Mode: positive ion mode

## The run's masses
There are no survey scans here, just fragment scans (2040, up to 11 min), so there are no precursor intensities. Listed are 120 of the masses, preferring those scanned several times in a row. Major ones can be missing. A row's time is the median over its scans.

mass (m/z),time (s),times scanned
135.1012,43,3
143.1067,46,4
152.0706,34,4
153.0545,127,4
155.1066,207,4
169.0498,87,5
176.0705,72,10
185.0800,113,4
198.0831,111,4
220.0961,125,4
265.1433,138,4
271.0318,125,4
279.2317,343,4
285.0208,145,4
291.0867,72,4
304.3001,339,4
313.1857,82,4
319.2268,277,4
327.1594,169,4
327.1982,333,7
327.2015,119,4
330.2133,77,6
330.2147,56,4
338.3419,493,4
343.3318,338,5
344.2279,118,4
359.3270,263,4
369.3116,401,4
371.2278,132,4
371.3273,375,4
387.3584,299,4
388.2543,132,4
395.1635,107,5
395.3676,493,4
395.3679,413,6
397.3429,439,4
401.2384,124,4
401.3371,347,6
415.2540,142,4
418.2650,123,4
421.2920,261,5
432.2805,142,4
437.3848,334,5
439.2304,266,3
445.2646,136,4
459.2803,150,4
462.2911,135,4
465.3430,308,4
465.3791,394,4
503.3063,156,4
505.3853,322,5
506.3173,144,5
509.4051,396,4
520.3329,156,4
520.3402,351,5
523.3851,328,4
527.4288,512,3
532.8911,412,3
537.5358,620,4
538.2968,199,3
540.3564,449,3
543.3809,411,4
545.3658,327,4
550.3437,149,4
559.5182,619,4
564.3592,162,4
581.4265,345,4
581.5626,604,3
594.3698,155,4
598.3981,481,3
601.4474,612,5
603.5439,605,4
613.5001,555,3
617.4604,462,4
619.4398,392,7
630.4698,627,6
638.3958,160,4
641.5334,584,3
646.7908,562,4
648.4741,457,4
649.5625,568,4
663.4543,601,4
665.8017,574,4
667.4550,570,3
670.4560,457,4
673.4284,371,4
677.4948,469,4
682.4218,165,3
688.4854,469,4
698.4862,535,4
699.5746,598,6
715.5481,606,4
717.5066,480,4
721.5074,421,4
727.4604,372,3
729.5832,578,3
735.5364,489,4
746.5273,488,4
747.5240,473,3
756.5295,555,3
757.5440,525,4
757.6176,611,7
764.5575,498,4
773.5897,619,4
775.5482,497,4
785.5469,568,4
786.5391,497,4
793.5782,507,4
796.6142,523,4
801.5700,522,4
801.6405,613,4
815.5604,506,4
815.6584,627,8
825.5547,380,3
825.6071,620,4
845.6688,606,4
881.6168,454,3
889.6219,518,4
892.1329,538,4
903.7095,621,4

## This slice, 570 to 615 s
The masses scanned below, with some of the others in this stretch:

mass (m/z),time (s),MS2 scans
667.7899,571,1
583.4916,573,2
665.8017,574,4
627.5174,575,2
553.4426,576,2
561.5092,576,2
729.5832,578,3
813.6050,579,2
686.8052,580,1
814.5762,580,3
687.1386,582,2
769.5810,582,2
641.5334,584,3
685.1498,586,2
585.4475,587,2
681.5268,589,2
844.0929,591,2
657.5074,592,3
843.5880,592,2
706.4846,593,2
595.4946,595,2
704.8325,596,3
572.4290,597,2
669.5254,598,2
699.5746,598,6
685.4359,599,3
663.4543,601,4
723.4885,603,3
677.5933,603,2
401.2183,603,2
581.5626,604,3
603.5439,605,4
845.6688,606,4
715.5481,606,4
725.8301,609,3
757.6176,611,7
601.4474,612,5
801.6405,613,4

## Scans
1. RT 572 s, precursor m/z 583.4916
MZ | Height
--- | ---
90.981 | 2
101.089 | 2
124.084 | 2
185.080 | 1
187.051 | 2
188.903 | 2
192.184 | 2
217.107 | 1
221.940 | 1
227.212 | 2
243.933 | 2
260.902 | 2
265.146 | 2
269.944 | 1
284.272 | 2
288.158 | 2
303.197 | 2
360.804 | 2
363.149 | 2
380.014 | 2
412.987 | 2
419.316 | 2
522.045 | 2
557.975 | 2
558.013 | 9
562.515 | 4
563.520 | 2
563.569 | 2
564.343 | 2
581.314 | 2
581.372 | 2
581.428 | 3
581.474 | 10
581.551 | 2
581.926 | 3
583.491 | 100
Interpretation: Ion formula C33H68NaO6+; adduct and structure open. This ion alone may not settle the call.

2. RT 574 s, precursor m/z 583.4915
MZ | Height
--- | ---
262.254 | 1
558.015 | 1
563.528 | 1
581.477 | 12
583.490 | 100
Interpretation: Ion formula C33H68NaO6+; adduct and structure open. This ion alone may not settle the call.

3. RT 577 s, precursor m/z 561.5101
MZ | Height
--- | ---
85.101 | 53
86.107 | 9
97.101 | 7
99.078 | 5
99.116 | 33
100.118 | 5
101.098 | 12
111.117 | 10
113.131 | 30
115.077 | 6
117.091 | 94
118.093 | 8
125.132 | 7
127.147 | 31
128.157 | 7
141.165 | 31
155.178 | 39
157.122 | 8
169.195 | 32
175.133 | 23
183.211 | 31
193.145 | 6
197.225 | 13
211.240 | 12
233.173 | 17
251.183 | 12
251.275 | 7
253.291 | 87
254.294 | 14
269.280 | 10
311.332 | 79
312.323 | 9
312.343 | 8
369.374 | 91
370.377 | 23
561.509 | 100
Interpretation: Ion C33H69O6+, likely [M+H]+ of C33H68O6; structure open. (p = 0.95). Likely class: Organooxygen compounds.
Peak formulas, by exact mass: 561.509: precursor; 369.374: C24H49O2+; 311.332: C21H43O+; 253.291: C18H37+; 251.275: C18H35+; 183.211: C13H27+; 175.133: C9H19O3+; 169.195: C12H25+; 157.122: C9H17O2+; 155.178: C11H23+; 141.165: C10H21+; 125.132: C9H17+; 117.091: C6H13O2+; 113.131: C8H17+; 111.117: C8H15+; 99.116: C7H15+; 97.101: C7H13+; 85.101: C6H13+
Structure candidates for C33H68O6 [M+H]+, most likely first: CCCCCCCCCCCCCCCCCCOCC(C)OCC(C)OCC(C)OCC(C)OCC(C)O: 0.22; CCCCCCCCCCCCCCCCCCOC(C)COC(C)COC(C)COC(C)COC(C)CO: 0.09; none of these: 0.69

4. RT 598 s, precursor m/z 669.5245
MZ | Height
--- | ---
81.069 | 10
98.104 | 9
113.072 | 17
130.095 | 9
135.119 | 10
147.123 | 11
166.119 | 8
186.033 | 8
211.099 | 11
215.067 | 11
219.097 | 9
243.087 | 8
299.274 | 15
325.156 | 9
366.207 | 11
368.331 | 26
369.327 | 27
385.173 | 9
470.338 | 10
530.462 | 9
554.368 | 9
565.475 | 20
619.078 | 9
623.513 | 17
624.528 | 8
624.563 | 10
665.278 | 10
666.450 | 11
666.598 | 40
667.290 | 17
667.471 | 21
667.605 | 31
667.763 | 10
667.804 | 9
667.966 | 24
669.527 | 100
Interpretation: Small ions: 113.072 C5H9N2O+, 81.069 C6H9+. No confident formula. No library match.

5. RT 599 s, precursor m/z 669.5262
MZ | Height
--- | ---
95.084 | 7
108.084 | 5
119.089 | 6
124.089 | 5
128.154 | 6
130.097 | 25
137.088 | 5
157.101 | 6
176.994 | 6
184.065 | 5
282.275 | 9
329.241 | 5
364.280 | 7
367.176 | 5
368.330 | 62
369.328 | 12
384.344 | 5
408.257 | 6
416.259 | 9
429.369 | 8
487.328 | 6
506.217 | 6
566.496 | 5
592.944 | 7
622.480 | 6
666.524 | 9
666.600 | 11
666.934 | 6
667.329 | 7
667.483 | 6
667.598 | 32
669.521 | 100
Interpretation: Small ions: 157.101 C12H13+, 130.097 C5H12N3O+. No confident formula. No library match.

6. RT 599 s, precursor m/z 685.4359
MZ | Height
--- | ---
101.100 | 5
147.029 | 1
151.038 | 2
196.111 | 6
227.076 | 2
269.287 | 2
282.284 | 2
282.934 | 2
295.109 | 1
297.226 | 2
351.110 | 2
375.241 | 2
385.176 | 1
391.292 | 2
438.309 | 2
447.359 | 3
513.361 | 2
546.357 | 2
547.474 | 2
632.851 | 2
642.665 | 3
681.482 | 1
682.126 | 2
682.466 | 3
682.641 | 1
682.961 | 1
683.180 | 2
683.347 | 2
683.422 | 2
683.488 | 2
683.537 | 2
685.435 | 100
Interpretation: Ion formula C42H63NaO4P+; adduct and structure open. This ion alone may not settle the call.

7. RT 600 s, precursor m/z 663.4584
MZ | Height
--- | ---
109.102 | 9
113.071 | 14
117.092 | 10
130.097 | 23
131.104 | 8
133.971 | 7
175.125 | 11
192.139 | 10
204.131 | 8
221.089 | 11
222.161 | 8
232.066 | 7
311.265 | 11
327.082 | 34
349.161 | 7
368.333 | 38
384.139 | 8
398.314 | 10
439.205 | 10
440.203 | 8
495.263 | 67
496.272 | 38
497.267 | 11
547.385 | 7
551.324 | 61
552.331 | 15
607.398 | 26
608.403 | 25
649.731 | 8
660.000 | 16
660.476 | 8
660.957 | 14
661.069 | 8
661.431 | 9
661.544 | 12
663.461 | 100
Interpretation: Precursor loses C4H8 to 607.398. Small ions: 113.071 C5H9N2O+, 109.102 C8H13+. No confident formula. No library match.

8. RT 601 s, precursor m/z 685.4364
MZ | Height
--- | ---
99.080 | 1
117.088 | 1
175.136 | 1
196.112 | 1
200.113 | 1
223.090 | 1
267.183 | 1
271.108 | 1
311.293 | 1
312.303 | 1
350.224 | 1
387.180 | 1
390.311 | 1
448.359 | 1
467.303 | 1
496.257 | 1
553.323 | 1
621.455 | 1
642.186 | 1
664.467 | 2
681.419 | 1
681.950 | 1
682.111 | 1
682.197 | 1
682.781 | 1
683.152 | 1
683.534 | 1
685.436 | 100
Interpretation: Ion formula C42H63NaO4P+; adduct and structure open. This ion alone may not settle the call.

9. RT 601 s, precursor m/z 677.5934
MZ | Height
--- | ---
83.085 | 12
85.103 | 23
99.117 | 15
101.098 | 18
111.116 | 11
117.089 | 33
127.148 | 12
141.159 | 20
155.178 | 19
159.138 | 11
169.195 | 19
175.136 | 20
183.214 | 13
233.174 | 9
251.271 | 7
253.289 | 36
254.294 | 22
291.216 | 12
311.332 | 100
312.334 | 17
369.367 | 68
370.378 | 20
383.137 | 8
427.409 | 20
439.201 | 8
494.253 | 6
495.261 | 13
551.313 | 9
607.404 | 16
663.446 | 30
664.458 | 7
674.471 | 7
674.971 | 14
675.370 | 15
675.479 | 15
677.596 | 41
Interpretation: Small ions: 169.195 C12H25+, 159.138 C9H19O2+, 127.148 C9H19+, 111.116 C8H15+, 99.117 C7H15+, 83.085 C6H11+. No confident formula. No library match.

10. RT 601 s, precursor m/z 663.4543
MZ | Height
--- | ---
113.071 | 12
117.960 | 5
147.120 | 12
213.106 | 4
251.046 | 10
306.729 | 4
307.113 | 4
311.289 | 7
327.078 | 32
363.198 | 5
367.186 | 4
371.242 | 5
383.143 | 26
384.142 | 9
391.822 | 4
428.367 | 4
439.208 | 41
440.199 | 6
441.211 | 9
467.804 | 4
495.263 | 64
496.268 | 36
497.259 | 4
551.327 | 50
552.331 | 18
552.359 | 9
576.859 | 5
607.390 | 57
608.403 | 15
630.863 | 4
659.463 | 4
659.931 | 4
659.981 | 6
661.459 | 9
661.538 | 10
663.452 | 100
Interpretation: Likely Tris(2,4-di-tert-butylphenyl)phosphate, CC(C)(C)c1ccc(OP(=O)(Oc2ccc(C(C)(C)C)cc2C(C)(C)C)Oc2ccc(C(C)(C)C)cc2C(C)(C)C)c(C(C)(C)C)c1 (C42H63O4P, [M+H]+). (p = 0.78). Likely class: Organic phosphoric acids and derivatives.
Peak formulas, by exact mass: 663.452: precursor; 607.390: C38H56O4P+ (loss of C4H8); 551.327: C34H48O4P+; 495.263: C30H40O4P+; 383.143: C22H24O4P+; 327.078: C18H16O4P+; 307.113: C23H15O+; 251.046: C12H12O4P+
Structure candidates for C42H63O4P [M+H]+, most likely first: Tris(2,4-di-tert-butylphenyl)phosphate, CC(C)(C)c1ccc(OP(=O)(Oc2ccc(C(C)(C)C)cc2C(C)(C)C)Oc2ccc(C(C)(C)C)cc2C(C)(C)C)c(C(C)(C)C)c1: 0.78; none of these: 0.22

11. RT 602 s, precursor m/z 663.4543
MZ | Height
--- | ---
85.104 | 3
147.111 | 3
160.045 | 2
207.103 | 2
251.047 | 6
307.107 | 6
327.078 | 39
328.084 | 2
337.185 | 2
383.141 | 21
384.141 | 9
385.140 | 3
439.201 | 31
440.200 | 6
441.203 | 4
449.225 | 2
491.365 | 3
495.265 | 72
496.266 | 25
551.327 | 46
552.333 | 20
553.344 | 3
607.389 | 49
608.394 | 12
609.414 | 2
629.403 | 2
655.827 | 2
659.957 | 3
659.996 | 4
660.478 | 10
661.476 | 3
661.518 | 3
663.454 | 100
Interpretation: Tentative: Tris(2,4-di-tert-butylphenyl)phosphate (C42H63O4P, [M+H]+), c1(C(C)(C)C)ccc(OP(=O)(Oc2ccc(C(C)(C)C)cc2C(C)(C)C)Oc2ccc(C(C)(C)C)cc2C(C)(C)C)c(C(C)(C)C)c1, or a close isomer. (Organic acids and derivatives / Organic phosphoric acids and derivatives).
Peak formulas, by exact mass: 663.454: precursor; 607.389: C38H56O4P+ (loss of C4H8); 551.327: C34H48O4P+; 495.265: C30H40O4P+; 439.201: C26H32O4P+; 383.141: C22H24O4P+; 327.078: C18H16O4P+

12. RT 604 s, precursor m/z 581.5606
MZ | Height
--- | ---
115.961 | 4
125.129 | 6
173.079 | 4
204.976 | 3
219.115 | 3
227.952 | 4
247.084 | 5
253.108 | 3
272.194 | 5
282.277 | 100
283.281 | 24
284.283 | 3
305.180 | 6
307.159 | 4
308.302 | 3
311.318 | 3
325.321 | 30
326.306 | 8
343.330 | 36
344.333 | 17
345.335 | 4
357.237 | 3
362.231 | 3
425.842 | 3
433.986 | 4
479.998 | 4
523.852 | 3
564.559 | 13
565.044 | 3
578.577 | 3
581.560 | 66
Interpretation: Tentatively CCCCCCCCCCCCCCCC(=O)NCCN(CCO)C(=O)CCCCCCCCCCCCCCC or a related isomer (C36H72N2O3, [M+H]+). (p = 0.52).
Peak formulas, by exact mass: 581.560: precursor; 343.330: C20H43N2O2+; 326.306: C20H40NO2+; 325.321: C20H41N2O+; 282.277: C18H36NO+

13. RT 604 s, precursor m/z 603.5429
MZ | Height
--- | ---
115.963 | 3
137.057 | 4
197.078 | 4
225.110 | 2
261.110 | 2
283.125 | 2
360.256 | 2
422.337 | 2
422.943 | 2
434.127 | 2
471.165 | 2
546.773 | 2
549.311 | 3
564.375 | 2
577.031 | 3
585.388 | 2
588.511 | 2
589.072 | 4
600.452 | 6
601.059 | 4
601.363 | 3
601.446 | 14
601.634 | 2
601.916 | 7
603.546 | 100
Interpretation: Elutes with scan 12, and the two masses fit one molecule, C36H72N2O3, as [M+H]+ there and [M+Na]+ here. The ion is then C36H72N2NaO3+.

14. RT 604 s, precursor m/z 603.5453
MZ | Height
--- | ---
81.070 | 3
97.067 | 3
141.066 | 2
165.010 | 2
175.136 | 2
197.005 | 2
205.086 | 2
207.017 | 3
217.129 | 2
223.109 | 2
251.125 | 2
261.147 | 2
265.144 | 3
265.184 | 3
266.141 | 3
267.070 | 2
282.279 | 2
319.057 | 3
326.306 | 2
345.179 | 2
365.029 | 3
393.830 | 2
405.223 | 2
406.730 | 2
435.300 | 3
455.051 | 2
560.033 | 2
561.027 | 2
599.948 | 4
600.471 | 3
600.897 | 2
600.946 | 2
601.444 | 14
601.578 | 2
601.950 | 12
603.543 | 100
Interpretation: Appears at about the same time as scan 12, and the two masses fit one molecule, C36H72N2O3, as [M+H]+ there and [M+Na]+ here. So this ion is probably C36H72N2NaO3+.

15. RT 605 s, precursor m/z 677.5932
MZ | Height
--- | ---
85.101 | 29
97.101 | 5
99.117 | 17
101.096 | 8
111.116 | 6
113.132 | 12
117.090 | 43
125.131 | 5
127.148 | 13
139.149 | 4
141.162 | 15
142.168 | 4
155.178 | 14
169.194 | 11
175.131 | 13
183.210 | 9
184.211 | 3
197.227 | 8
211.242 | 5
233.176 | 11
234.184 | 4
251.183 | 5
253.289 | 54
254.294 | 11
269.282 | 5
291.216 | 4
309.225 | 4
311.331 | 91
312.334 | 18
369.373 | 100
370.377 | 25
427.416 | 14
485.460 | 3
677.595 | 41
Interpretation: Small ions: 169.194 C12H25+, 127.148 C9H19+, 113.132 C8H17+, 111.116 C8H15+, 101.096 C6H13O+, 99.117 C7H15+, 85.101 C6H13+. No confident formula. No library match.

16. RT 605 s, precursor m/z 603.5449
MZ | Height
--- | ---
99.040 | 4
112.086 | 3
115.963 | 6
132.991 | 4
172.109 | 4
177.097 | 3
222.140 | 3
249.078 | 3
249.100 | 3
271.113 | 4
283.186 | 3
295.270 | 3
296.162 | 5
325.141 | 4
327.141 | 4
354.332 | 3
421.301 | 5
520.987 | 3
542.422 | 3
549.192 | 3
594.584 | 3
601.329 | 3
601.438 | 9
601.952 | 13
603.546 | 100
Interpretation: Comes out with scan 12, and the two masses fit one molecule, C36H72N2O3, as [M+H]+ there and [M+Na]+ here. So this ion is probably C36H72N2NaO3+.

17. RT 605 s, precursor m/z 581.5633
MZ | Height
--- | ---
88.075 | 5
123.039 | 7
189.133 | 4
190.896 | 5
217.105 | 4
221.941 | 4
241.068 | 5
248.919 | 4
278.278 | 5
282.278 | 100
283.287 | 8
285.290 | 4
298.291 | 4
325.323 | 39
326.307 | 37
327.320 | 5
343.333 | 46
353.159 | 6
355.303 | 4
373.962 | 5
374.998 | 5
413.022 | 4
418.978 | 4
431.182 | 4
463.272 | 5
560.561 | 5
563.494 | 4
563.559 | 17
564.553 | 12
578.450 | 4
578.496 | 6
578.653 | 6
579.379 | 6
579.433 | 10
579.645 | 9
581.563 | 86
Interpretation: Ion formula probably C36H73N2O3+. This scan alone may not settle the call. (p = 0.88).
Peak formulas, by exact mass: 581.563: precursor; 343.333: C20H43N2O2+; 325.323: C20H41N2O+; 285.290: C17H37N2O+; 282.278: C18H36NO+; 88.075: C4H10NO+

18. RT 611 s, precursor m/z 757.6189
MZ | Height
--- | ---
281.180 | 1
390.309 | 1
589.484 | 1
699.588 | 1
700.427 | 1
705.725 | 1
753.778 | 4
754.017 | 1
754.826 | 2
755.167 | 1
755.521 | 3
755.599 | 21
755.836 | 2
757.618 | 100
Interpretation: Ion formula probably C43H86N2O6P+. This scan alone may not settle the call.

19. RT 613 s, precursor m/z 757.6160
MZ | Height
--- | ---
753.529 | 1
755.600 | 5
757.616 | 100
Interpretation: Ion formula probably C43H86N2O6P+. This scan alone may not settle the call.

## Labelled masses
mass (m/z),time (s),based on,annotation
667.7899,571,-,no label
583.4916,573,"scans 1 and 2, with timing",probably [M+Na]+ of the molecule that gives 561.5092 (C33H68O6)
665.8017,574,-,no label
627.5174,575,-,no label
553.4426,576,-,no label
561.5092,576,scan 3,probably C33H68O6 [M+H]+
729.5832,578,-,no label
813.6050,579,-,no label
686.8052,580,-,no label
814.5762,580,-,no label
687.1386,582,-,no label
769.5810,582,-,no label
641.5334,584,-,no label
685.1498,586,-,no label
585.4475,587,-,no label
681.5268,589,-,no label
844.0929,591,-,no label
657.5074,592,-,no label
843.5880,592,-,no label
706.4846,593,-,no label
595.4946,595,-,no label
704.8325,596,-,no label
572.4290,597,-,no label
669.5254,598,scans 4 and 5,no label
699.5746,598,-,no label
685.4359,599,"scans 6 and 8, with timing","probably [M+Na]+ of the molecule that gives 663.4543 (likely Tris(2,4-di-tert-butylphenyl)phosphate), usually a lab contaminant"
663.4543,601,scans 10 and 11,"likely Tris(2,4-di-tert-butylphenyl)phosphate, C42H63O4P [M+H]+, usually a lab contaminant"
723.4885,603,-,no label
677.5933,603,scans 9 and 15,no label
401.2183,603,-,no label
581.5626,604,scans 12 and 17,"tentatively CCCCCCCCCCCCCCCC(=O)NCCN(CCO)C(=O)CCCCCCCCCCCCCCC or an isomer, C36H72N2O3 [M+H]+, usually a lab contaminant"
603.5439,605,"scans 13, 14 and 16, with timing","probably [M+Na]+ of the molecule that gives 581.5626 (C36H72N2O3), usually a lab contaminant"
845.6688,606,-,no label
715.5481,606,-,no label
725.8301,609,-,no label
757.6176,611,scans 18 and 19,tentatively C43H86N2O6P+
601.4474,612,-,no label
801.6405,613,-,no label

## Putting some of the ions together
- At 576 s, 2 masses probably come from one molecule, C33H68O6: 561.5092 [M+H]+ and 583.4916 [M+Na]+.
- At 601 s, 2 masses probably come from one molecule, likely Tris(2,4-di-tert-butylphenyl)phosphate (C42H63O4P), usually a lab contaminant: 663.4543 [M+H]+ and 685.4359 [M+Na]+.
- At 604 s, 2 masses probably come from one molecule, tentatively CCCCCCCCCCCCCCCC(=O)NCCN(CCO)C(=O)CCCCCCCCCCCCCCC or an isomer (C36H72N2O3), usually a lab contaminant: 581.5626 [M+H]+ and 603.5439 [M+Na]+.